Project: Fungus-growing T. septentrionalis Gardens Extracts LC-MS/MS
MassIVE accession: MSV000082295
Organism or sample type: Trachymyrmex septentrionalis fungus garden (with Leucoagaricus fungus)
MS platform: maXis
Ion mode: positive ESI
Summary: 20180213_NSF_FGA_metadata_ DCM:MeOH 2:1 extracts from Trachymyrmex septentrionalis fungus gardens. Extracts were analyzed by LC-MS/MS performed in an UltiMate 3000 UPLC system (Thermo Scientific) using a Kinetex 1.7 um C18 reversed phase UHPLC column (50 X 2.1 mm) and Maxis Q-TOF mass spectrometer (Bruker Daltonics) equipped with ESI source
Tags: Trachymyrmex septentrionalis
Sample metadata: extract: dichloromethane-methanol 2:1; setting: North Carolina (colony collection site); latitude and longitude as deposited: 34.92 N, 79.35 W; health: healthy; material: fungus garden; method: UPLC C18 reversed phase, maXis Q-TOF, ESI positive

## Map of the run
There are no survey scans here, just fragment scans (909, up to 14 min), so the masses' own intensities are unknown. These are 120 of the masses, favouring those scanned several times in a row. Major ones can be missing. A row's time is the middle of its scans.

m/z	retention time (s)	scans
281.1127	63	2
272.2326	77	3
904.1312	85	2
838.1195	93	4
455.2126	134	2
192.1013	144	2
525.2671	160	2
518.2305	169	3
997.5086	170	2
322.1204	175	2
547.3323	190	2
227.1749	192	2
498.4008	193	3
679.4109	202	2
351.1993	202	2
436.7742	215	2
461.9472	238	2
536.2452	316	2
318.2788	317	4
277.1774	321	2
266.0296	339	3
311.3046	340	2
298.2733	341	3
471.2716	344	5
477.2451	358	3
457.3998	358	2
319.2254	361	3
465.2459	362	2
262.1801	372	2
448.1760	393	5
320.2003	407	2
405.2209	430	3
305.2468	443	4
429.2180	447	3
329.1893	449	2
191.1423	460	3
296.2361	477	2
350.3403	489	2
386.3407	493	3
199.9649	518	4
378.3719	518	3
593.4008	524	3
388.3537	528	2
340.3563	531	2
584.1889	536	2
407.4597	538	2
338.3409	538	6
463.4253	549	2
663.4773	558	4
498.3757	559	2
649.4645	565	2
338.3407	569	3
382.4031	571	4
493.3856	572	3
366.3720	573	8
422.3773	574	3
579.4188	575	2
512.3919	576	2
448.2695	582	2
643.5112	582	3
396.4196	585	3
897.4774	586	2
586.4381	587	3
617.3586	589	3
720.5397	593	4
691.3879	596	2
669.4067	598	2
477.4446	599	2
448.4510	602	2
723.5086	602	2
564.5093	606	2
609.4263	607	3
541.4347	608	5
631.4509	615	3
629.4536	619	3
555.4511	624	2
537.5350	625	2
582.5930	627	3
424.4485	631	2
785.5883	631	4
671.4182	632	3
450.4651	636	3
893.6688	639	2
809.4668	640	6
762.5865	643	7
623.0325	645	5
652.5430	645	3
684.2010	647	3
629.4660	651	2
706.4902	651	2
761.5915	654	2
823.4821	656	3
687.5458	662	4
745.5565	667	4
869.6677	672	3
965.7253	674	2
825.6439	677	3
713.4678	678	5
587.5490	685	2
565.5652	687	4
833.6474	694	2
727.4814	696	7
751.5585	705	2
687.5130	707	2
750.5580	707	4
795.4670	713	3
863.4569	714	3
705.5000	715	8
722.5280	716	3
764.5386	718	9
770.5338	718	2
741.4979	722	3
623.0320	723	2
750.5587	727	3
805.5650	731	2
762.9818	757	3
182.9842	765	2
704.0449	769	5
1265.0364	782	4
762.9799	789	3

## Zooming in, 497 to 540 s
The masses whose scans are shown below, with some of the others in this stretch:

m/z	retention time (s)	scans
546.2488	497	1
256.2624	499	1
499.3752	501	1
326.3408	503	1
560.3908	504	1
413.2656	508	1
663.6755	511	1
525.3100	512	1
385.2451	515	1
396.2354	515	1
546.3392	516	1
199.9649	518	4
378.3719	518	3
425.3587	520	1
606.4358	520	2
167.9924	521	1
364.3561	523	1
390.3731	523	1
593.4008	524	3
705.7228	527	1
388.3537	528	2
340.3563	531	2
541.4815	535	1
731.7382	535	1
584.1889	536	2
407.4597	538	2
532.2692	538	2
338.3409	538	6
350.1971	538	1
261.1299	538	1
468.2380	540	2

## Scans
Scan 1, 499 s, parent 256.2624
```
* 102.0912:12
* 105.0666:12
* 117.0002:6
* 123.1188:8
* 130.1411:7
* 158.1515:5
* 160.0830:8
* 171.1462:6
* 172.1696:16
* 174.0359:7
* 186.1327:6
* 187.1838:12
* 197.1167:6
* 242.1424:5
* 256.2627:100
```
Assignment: Tentative composition C16H34NO+. Possibly formed in the source.

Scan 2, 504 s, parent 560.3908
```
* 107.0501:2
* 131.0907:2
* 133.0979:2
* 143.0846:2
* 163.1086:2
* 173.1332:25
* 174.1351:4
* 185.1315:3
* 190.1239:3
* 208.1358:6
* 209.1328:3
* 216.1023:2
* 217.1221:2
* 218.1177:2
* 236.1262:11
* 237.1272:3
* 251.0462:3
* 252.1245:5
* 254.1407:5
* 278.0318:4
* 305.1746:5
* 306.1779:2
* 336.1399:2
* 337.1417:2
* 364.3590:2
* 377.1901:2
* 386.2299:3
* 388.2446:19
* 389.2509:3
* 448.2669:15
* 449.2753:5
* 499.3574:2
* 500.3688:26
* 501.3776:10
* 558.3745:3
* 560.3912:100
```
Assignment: Likely formula C31H55NO6 ([M+Na]+, ion C31H55NNaO6+). (p = 0.79).
Assigned peaks:
107.0501: C7H7O+
143.0846: C11H11+
163.1086: C9H16NaO+
173.1332: C13H17+
190.1239: C12H16NO+
209.1328: C16H17+
216.1023: C13H14NO2+
217.1221: C14H17O2+
218.1177: C13H16NO2+
236.1262: C11H19NNaO3+
252.1245: C13H18NO4+
254.1407: C13H20NO4+
336.1399: C15H23NNaO6+
364.3590: C24H46NO+
386.2299: C21H33NNaO4+
388.2446: C21H35NNaO4+
448.2669: C23H39NNaO6+
449.2753: C23H40NNaO6+•
500.3688: C29H51NNaO4+
501.3776: C29H52NNaO4+•
560.3912: C31H55NNaO6+ precursor

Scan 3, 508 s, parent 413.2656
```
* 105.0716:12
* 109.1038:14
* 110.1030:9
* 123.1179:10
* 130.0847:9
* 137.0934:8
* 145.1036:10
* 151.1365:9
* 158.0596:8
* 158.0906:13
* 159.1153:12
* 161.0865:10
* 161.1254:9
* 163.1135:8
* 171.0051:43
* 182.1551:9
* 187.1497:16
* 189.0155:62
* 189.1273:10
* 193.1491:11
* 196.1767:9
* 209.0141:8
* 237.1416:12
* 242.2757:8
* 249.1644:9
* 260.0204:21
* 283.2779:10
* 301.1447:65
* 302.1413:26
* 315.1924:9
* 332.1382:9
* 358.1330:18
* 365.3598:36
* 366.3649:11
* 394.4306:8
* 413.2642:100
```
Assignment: The ion is C24H38NaO4+.

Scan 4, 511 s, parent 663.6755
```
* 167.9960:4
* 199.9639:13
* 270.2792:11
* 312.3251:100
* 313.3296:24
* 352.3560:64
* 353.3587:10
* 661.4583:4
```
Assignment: Tentative composition C43H87N2O2+. (p = 0.72).
Chance of each structure for C43H86N2O2 [M+H]+:
N-[1-(icosanoylamino)propyl]icosanamide, CCCCCCCCCCCCCCCCCCCC(=O)NC(CC)NC(=O)CCCCCCCCCCCCCCCCCCC, p=42%
not listed, p=58%
Assigned peaks:
270.2792: C17H36NO+
312.3251: C20H42NO+
352.3560: C23H46NO+

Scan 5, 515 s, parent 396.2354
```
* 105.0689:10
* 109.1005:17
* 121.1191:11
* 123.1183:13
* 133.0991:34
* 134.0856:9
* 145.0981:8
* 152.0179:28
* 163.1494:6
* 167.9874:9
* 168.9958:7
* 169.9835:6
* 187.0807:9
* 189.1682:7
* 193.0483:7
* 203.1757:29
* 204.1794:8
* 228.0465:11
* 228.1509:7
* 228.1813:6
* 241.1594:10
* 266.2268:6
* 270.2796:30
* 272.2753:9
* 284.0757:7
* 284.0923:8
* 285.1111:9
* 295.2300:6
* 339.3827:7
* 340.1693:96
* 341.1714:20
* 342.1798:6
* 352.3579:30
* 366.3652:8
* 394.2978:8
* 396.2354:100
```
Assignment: By mass alone: 163.1494 C12H19+.

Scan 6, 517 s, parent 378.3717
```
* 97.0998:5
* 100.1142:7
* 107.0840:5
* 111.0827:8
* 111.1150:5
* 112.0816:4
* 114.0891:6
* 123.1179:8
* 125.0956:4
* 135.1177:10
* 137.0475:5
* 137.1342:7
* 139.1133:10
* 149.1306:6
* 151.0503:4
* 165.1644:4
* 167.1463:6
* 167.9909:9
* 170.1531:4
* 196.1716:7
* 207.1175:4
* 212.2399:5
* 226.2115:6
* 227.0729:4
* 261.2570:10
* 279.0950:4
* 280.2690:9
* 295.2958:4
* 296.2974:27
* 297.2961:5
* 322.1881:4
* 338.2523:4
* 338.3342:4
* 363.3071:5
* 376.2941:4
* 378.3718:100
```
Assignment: Tentative composition C25H48NO+.

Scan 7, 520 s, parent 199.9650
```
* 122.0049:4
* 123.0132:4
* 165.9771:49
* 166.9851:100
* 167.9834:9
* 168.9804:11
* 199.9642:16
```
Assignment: Likely formula C7H5NS3 ([M+H]+, ion C7H6NS3+). (p = 0.99).
Chance of each structure for C7H5NS3 [M+H]+:
2-(disulfanyl)-1,3-benzothiazole, SSc1nc2ccccc2s1, p=32%
not listed, p=68%
Assigned peaks:
122.0049: C6H4NS+
165.9771: C7H4NS2+
166.9851: C7H5NS2+•
199.9642: C7H6NS3+ precursor

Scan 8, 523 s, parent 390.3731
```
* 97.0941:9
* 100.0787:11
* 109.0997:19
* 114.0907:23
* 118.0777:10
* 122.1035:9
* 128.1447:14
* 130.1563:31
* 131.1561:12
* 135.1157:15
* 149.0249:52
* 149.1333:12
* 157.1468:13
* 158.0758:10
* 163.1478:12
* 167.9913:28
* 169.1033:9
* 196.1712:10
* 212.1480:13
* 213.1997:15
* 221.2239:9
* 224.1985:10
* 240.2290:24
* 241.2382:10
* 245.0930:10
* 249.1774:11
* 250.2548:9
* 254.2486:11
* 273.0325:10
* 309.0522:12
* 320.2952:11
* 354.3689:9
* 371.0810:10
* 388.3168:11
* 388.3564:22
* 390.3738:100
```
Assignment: By mass alone: 149.1333 C11H17+, 128.1447 C8H18N+.

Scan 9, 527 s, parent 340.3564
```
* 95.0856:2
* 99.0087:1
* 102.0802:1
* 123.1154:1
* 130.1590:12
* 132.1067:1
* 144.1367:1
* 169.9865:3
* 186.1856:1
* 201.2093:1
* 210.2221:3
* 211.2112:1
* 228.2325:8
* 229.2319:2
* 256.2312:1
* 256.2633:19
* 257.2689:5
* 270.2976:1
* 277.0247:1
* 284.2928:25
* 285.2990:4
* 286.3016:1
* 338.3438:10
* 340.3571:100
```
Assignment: Likely formula C22H45NO ([M+H]+, ion C22H46NO+). (p = 0.92).
Assigned peaks:
95.0856: C7H11+
130.1590: C8H20N+
186.1856: C11H24NO+
210.2221: C14H28N+
228.2325: C14H30NO+
256.2633: C16H34NO+
284.2928: C18H38NO+
340.3571: C22H46NO+ precursor

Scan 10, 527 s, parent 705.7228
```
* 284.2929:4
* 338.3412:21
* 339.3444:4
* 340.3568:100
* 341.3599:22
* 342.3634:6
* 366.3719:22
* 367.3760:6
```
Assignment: Tentative composition C46H93N2O2+. (p = 0.82). Class: Fatty Acyls.
Chance of each structure:
CCCCCCCCCCCCCCCCCCCCCC(=O)NC(C)[N+](C)(C)C(=O)CCCCCCCCCCCCCCCCCCC as [M]+ (in silico), p=12%
N-[1-(docosanoylamino)ethyl]docosanamide, CCCCCCCCCCCCCCCCCCCCCC(=O)NC(C)NC(=O)CCCCCCCCCCCCCCCCCCCCC as [M+H]+, p=10%
not listed, p=78%
Assigned peaks:
284.2929: C18H38NO+
338.3412: C22H44NO+
340.3568: C22H46NO+
366.3719: C24H48NO+

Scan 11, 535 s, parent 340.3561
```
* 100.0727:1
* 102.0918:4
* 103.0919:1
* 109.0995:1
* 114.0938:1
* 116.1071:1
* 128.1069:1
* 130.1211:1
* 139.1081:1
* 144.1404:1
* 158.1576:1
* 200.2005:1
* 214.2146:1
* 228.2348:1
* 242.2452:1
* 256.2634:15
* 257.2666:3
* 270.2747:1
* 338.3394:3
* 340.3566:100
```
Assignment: Tentatively N-hexylhexadecanamide, CCCCCCCCCCCCCCCC(=O)NCCCCCC or a related isomer (C22H45NO, [M+H]+). This scan alone may not settle the call. (p = 0.64).
Assigned peaks:
102.0918: C5H12NO+
128.1069: C7H14NO+
200.2005: C12H26NO+
256.2634: C16H34NO+
340.3566: C22H46NO+ precursor

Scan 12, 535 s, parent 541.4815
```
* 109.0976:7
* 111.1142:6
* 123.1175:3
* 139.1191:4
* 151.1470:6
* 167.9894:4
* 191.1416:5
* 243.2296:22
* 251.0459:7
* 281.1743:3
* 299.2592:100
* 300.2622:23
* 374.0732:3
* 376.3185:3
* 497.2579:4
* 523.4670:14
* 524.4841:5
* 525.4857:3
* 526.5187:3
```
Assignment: Likely formula C33H64O5 ([M+H]+, ion C33H65O5+). (p = 0.86). Class: Glycerolipids.
Assigned peaks:
151.1470: C11H19+
299.2592: C18H35O3+

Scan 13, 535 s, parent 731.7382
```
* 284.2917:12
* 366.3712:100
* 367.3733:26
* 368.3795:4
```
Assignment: Tentative composition C48H95N2O2+. This ion alone may not settle the call. (p = 0.69).
Assigned peaks:
366.3712: C24H48NO+

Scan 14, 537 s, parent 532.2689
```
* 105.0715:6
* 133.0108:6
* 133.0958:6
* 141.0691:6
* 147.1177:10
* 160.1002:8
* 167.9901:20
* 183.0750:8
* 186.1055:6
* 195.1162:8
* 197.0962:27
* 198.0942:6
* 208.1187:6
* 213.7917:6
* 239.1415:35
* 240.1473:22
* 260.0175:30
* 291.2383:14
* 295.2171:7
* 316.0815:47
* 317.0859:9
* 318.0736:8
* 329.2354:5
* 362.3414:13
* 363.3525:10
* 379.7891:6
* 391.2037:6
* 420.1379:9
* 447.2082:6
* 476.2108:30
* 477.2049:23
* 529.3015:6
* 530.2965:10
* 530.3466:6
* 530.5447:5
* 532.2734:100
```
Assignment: By mass alone: 147.1177 C11H15+.

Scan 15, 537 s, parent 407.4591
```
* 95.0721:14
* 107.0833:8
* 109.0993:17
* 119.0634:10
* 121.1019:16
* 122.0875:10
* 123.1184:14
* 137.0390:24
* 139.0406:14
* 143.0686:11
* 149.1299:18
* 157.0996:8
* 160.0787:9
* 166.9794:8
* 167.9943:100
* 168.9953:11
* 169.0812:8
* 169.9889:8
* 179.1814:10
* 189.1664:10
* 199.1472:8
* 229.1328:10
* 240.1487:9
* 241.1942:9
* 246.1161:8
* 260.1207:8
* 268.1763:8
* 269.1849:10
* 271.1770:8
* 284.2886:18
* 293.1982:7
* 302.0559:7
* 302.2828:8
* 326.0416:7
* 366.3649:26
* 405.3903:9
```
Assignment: By mass alone: 121.1019 C9H13+.

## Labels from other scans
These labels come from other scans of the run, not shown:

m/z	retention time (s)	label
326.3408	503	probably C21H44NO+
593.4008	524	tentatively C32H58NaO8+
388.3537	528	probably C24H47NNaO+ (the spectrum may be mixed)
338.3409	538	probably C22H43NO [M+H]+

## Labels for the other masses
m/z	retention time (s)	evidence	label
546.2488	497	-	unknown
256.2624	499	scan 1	tentatively C16H34NO+
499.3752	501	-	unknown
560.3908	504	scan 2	probably C31H55NO6 [M+Na]+
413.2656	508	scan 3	probably C24H38NaO4+
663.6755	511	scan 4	tentatively C43H87N2O2+
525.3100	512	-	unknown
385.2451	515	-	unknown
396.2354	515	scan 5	unknown
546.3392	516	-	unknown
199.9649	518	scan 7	probably C7H5NS3 [M+H]+
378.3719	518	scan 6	tentatively C25H48NO+
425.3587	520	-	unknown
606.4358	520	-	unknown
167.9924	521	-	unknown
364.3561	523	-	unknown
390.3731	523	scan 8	unknown
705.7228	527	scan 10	tentatively C46H93N2O2+
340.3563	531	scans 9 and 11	tentatively N-hexylhexadecanamide or an isomer, C22H45NO [M+H]+, usually a lab contaminant
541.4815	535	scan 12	probably C33H64O5 [M+H]+
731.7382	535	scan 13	tentatively C48H95N2O2+
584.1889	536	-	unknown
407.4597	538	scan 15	unknown
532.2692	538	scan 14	unknown
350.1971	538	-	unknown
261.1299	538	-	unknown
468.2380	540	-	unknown